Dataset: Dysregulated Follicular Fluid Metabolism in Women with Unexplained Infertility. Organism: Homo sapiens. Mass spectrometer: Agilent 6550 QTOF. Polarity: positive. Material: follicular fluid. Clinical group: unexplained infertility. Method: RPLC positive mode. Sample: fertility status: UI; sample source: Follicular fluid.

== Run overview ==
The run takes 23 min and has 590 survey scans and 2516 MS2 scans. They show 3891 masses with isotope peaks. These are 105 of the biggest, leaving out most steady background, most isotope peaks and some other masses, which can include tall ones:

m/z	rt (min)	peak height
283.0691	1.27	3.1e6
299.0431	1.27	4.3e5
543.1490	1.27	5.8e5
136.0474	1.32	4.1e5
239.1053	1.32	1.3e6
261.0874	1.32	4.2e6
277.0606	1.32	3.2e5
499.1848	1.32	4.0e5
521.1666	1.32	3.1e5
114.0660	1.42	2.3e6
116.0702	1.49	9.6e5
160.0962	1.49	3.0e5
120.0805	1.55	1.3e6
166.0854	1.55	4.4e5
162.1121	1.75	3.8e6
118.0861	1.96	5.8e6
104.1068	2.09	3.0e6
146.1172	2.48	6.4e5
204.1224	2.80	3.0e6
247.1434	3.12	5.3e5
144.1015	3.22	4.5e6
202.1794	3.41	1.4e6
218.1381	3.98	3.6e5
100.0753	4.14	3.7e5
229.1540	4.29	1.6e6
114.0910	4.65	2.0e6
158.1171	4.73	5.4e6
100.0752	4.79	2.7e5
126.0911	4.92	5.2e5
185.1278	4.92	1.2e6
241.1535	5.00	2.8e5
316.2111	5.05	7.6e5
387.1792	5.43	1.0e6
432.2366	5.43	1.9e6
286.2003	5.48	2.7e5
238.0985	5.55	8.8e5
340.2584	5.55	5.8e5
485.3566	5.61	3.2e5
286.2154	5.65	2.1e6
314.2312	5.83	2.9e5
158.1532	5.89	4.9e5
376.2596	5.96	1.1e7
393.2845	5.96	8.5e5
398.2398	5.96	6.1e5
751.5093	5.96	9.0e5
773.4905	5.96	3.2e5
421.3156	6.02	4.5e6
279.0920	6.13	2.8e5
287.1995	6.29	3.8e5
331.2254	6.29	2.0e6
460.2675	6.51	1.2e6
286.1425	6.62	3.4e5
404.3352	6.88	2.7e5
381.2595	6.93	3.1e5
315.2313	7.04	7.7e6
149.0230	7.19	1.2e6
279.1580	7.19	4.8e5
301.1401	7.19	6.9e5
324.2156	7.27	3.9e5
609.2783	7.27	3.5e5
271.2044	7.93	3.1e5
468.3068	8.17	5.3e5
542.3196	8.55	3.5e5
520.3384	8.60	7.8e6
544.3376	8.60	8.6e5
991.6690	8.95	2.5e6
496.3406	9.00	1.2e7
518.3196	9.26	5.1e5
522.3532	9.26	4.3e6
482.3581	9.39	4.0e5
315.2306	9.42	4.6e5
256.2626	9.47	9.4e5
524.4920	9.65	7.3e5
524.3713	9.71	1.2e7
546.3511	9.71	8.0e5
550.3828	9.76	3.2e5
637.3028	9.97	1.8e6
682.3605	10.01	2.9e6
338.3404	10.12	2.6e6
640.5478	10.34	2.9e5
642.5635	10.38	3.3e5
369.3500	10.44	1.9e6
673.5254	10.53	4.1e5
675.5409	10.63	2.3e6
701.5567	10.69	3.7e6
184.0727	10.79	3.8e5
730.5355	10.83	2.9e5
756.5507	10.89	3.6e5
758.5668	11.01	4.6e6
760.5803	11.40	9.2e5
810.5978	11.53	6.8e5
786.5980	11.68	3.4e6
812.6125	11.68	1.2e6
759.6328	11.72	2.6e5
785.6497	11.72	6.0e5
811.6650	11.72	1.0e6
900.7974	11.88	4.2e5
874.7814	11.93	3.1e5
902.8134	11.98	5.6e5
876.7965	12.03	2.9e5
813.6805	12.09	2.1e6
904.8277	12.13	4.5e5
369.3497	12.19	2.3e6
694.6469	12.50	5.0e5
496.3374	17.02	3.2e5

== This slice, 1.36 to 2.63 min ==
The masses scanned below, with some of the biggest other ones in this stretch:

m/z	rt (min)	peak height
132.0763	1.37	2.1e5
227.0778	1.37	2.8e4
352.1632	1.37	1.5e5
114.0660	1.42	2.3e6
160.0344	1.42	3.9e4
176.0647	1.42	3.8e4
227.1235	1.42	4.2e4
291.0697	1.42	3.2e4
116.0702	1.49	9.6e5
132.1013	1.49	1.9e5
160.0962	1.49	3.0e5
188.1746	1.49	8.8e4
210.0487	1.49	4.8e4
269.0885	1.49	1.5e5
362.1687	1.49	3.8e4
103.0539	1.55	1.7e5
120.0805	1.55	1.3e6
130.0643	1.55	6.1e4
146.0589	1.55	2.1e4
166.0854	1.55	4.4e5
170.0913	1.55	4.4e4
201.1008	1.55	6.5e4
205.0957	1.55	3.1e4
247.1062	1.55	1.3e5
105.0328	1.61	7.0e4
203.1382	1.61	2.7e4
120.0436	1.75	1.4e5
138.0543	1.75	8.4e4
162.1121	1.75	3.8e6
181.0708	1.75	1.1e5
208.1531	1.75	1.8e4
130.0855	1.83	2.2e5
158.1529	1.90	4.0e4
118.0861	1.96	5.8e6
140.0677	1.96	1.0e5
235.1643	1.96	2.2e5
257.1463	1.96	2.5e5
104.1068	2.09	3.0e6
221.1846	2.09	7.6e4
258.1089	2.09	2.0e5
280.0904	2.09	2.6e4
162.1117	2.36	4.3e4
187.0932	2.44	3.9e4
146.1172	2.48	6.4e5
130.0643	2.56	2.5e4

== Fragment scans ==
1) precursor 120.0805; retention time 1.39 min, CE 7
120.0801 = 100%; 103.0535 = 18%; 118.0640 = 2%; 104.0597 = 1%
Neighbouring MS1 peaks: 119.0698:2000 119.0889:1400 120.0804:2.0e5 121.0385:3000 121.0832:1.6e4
Composition C8H10N+; not identified further. May be an in-source fragment. Confidence 1.00.

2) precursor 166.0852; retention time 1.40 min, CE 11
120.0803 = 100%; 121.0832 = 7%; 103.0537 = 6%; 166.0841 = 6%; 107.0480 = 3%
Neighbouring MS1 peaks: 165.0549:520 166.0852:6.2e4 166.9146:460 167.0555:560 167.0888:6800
Composition C9H12NO2+; not identified further. Confidence 1.00. Class: Carboxylic acids and derivatives.

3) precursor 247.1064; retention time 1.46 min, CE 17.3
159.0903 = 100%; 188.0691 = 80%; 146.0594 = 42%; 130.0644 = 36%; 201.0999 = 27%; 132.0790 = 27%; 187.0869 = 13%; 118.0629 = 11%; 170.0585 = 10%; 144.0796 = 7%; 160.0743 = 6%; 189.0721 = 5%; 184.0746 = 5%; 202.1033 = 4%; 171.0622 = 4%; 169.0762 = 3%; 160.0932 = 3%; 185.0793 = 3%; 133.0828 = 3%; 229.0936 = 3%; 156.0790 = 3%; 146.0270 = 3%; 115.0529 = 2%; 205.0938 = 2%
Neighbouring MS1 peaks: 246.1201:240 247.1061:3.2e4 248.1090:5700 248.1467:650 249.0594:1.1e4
Characteristic ions: 159.0903 tryptophan immonium. Level 2: N-Acetyltryptophan | C13H14N2O3 | [M+H]+ | CC(=O)NC(Cc1c[nH]c2ccccc12)C(=O)O. Compound class: Organic acids and derivatives / Carboxylic acids and derivatives.

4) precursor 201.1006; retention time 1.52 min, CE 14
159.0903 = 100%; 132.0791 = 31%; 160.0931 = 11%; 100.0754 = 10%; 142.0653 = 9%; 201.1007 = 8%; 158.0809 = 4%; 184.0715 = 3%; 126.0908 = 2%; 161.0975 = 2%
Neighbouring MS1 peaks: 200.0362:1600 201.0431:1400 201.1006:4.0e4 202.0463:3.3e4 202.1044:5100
Composition C12H13N2O+; not identified further. May be an in-source fragment. Confidence 0.96.

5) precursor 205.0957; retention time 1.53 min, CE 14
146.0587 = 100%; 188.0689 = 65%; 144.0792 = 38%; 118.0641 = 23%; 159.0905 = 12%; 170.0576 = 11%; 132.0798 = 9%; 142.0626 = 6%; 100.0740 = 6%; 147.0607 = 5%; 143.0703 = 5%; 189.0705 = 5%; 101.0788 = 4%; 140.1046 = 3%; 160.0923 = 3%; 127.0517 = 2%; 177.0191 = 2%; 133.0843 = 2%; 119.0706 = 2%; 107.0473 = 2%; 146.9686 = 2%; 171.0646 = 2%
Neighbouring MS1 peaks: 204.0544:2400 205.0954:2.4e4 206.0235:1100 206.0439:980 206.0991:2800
Tryptophan, C11H12N2O2, [M+H]+, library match (level 2). SMILES [nH]1cc(CC(N)C(=O)O)c2ccccc12. Compound class: Indoles and derivatives.

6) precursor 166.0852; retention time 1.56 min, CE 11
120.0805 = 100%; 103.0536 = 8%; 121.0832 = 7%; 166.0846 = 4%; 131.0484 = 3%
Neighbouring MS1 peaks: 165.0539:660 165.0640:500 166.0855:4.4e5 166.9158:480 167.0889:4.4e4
C9H11NO2, seen as [M+H]+; assigned to Phenylalanine, NC(Cc1ccccc1)C(=O)O. Confidence 0.93. Class: Carboxylic acids and derivatives.
Chance of each structure for C9H11NO2 [M+H]+:
Phenylalanine, NC(Cc1ccccc1)C(=O)O 93%
none of these 7%

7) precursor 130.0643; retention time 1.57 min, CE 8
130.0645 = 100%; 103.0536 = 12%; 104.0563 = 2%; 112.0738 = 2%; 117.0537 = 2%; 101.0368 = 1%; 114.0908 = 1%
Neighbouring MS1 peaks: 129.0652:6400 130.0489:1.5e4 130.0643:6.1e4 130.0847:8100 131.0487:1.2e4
Appears at about the same time as scan 3, whose fragments include this mass, so it may be a piece formed before the scan. Without that clue: Composition C9H8N+; not identified further. Confidence 0.99.

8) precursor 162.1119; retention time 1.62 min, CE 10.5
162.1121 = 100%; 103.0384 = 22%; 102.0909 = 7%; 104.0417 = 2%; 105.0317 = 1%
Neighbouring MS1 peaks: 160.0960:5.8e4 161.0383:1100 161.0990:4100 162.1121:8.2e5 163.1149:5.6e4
Composition C7H16NO3+; not identified further. Confidence 1.00. Class: Organonitrogen compounds.

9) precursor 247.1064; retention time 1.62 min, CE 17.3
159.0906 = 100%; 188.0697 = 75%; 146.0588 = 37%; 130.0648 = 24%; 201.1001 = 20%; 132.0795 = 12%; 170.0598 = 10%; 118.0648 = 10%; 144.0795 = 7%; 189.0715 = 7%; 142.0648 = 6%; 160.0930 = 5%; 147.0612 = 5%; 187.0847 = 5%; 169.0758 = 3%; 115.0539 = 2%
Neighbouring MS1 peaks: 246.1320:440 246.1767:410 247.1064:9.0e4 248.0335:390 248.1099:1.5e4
Peaks explained: 188.0697 C11H10NO2+, 159.0906 C10H11N2+. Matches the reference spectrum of N-Acetyltryptophan. Formula C13H14N2O3, ion [M+H]+, structure CC(=O)NC(Cc1c[nH]c2ccccc12)C(=O)O. Belongs to Organic acids and derivatives / Carboxylic acids and derivatives.

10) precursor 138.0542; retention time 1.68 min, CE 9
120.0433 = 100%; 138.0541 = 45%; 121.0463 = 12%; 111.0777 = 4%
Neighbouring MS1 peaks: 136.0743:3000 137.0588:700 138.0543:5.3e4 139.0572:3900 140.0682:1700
Composition C7H8NO2+; not identified further. Confidence 1.00.

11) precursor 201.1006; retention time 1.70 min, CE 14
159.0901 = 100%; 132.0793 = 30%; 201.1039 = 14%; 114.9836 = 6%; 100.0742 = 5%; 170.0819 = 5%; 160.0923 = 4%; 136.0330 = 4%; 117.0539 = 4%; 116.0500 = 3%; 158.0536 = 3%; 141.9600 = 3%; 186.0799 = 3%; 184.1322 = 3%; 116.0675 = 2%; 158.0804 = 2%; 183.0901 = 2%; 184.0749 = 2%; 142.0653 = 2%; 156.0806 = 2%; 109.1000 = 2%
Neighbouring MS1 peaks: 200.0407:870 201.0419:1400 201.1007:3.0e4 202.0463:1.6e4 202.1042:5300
Appears at about the same time as scan 9, whose fragments include this mass, so it may be a piece broken off in the ion source. Without that clue: Composition C12H13N2O+; not identified further. May be an in-source fragment. Confidence 0.96.

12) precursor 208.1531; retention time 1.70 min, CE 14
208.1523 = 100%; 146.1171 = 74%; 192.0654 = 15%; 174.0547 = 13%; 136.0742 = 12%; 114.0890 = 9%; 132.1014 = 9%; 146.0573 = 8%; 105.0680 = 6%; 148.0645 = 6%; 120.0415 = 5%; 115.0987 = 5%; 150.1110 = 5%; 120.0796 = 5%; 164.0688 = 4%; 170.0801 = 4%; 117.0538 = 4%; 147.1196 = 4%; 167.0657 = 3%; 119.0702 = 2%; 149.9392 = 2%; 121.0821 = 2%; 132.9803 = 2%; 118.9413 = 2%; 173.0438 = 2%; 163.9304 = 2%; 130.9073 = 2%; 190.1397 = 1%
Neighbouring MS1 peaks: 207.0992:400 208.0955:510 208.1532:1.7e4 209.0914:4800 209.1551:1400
Assigned ions: 146.1171 C7H16NO2+, 132.1014 C6H14NO2+. Ion formula probably C9H22NO4+. Confidence 0.55.

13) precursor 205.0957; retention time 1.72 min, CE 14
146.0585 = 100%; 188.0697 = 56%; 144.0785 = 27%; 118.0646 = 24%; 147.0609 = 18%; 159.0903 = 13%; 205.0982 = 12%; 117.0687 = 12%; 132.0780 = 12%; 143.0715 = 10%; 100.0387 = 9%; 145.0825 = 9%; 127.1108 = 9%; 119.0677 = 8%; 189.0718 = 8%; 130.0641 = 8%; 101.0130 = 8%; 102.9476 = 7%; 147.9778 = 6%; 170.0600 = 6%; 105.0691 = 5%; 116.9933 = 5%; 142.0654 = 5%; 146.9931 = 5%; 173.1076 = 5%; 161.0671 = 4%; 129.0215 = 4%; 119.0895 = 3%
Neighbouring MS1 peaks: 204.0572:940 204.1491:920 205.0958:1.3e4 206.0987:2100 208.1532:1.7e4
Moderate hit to Tryptophan, NC(Cc1c[nH]c2ccccc12)C(=O)O; C11H12N2O2 as [M+H]+. The formula is firmer than the structure. Class: Indoles and derivatives.

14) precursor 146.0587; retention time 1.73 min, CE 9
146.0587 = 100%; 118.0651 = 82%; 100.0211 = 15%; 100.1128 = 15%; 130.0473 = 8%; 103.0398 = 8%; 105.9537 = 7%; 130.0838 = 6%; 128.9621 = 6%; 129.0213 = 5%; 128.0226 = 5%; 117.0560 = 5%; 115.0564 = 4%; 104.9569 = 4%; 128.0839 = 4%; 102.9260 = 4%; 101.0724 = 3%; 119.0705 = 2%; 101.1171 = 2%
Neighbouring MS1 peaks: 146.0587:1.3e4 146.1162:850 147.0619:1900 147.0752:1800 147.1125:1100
This mass peaks at the same time as that of scan 3, which has this ion among its fragments, so it may be a piece broken off in the ion source. From this scan alone: Composition C9H8NO+; not identified further. This scan alone may not settle the call. Confidence 0.98.

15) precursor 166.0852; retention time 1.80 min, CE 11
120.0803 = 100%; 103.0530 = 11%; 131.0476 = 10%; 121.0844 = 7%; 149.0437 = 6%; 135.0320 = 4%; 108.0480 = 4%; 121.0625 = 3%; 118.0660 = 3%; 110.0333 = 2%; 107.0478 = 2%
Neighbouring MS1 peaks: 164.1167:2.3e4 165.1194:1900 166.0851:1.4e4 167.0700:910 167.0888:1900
C9H11NO2, seen as [M+H]+; assigned to Phenylalanine, NC(Cc1ccccc1)C(=O)O. Confidence 0.91. Class: Carboxylic acids and derivatives.
Chance of each structure for C9H11NO2 [M+H]+:
Phenylalanine, NC(Cc1ccccc1)C(=O)O 91%
none of these 9%

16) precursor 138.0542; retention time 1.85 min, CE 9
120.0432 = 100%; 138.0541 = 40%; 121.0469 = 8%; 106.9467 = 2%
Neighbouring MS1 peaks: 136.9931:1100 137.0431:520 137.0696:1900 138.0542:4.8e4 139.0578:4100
Composition C7H8NO2+; not identified further. Confidence 1.00.

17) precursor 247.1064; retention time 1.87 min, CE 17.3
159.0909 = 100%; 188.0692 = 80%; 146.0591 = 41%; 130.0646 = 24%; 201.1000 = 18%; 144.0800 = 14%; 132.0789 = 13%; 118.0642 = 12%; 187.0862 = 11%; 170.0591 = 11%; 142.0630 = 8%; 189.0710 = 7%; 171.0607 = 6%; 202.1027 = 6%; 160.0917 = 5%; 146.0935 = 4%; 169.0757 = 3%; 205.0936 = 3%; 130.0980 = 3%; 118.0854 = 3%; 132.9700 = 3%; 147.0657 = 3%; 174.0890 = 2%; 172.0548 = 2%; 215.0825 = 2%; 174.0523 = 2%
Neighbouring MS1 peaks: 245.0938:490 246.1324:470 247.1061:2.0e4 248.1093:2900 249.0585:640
Neutral formula C13H14N2O3 ([M+H]+); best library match N-Acetyltryptophan, SMILES CC(=O)NC(Cc1c[nH]c2ccccc12)C(=O)O. Class: Organic acids and derivatives / Carboxylic acids and derivatives.

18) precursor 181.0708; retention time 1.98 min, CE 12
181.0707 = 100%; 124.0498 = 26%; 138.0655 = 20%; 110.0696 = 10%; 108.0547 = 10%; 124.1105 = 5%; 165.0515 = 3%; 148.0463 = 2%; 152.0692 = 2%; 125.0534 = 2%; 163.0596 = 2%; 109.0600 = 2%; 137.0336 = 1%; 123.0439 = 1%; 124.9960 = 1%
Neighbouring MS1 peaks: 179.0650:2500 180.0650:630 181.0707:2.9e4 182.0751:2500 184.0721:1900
Ion C7H9N4O2+, likely [M+H]+ of C7H8N4O2; structure open. Confidence 0.96.
Chance of each structure for C7H8N4O2 [M+H]+:
Theobromine, Cn1cnc2c1c(=O)[nH]c(=O)n2C 16%
1,7-dimethyl-5H-purine-2,6-dione, CN1C(=O)N=C2N=CN(C)C2C1=O 5%
3,8-dimethylimidazo[1,2-a][1,3,5]triazine-2,4-dione, Cn1c(=O)nc2n(C)ccn2c1=O 4%
3,9-dimethylpurine-2,6-dione, Cn1cnc2c(=O)[nH]c(=O)n(C)c21 3%
Cn1c(O)nc2c1cnc(=O)n2C (in silico) 3%
none of these 69%

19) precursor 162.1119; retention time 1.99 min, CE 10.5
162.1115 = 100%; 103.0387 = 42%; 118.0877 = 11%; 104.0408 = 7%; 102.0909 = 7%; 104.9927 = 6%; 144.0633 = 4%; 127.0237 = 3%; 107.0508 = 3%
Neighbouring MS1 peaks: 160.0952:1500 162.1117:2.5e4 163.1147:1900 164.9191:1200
Composition C7H16NO3+; not identified further. Confidence 1.00.

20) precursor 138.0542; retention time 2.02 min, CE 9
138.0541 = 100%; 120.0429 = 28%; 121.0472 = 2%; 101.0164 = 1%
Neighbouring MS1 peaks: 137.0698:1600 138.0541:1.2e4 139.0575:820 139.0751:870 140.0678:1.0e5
Composition C7H8NO2+; not identified further. Confidence 1.00.

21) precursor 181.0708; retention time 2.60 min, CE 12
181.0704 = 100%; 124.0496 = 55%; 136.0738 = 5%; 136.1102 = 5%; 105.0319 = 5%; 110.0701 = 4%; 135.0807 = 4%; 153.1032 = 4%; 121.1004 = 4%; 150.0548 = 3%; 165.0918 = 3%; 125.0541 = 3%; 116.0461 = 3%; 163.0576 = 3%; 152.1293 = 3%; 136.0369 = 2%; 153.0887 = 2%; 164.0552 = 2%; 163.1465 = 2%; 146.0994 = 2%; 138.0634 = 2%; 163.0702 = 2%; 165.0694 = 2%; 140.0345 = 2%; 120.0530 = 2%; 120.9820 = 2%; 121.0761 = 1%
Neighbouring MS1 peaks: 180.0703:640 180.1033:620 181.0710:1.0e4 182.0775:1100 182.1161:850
Ion C7H9N4O2+, likely [M+H]+ of C7H8N4O2; structure open. Confidence 0.91.
Chance of each structure for C7H8N4O2 [M+H]+:
Paraxanthine, Cn1c(O)nc2ncn(C)c2c1=O 10%
Theobromine, Cn1cnc2c1c(=O)[nH]c(=O)n2C 7%
Cn1c2ncnc-2c(O)n(C)c1=O 7%
Theophylline, Cn1c(=O)c2[nH]cnc2n(C)c1=O 7%
none of these 69%

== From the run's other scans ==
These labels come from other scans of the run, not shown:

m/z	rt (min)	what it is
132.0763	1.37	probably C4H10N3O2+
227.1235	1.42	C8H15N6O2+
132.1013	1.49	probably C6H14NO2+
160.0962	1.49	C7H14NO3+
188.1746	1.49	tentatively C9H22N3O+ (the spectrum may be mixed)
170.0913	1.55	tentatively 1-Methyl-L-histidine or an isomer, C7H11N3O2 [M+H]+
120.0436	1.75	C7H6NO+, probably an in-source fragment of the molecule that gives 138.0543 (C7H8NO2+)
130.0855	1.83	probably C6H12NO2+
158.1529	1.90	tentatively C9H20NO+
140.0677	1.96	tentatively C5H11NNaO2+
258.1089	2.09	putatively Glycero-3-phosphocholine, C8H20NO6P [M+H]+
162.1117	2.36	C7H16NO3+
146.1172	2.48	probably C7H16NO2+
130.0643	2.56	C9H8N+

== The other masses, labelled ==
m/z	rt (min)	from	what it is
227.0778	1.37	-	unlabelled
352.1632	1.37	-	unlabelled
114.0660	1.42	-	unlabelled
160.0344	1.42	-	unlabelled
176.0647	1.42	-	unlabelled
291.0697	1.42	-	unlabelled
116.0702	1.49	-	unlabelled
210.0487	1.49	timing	probably [M+2Na-H]+ of the molecule that gives 166.0854 (Phenylalanine)
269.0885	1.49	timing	probably [M+Na]+ of the molecule that gives 247.1062 (putatively N-Acetyltryptophan)
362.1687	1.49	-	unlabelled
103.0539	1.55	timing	probably an in-source fragment of the molecule that gives 120.0805 (C8H10N+)
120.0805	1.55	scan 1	C8H10N+
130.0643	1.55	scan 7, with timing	C9H8N+, probably an in-source fragment of the molecule that gives 247.1062 (putatively N-Acetyltryptophan)
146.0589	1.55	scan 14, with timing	C9H8NO+, probably an in-source fragment of the molecule that gives 247.1062 (putatively N-Acetyltryptophan)
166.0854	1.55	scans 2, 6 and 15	Phenylalanine, C9H11NO2 [M+H]+
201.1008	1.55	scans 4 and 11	probably C12H13N2O+
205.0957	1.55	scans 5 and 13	putatively Tryptophan, C11H12N2O2 [M+H]+
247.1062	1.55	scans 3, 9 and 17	putatively N-Acetyltryptophan, C13H14N2O3 [M+H]+
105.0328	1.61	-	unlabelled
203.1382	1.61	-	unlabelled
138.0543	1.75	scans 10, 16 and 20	C7H8NO2+
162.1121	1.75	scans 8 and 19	C7H16NO3+
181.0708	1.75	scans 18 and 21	probably C7H8N4O2 [M+H]+
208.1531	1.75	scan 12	tentatively C9H22NO4+
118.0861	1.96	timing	probably [M+H]+ of the molecule that gives 140.0677 (tentatively C5H11NO2)
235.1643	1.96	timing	probably [2M+H]+ of the molecule that gives 140.0677 (tentatively C5H11NO2)
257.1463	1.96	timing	probably [2M+Na]+ of the molecule that gives 140.0677 (tentatively C5H11NO2)
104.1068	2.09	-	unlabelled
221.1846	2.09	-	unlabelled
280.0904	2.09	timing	probably [M+Na]+ of the molecule that gives 258.1089 (putatively Glycero-3-phosphocholine)
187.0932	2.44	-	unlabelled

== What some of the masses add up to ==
- At 1.55 min, 2 masses probably come from one molecule, Phenylalanine (C9H11NO2): 166.0854 [M+H]+ and 210.0487 [M+2Na-H]+.
- At 1.55 min, 4 masses probably come from one molecule, putatively N-Acetyltryptophan (C13H14N2O3): 247.1062 [M+H]+, 269.0885 [M+Na]+, 130.0643 fragment and 146.0589 fragment.
- At 1.96 min, 4 masses probably come from one molecule, C5H11NO2: 140.0677 [M+Na]+, 118.0861 [M+H]+, 235.1643 [2M+H]+ and 257.1463 [2M+Na]+.
- At 2.09 min, 2 masses probably come from one molecule, putatively Glycero-3-phosphocholine (C8H20NO6P): 258.1089 [M+H]+ and 280.0904 [M+Na]+.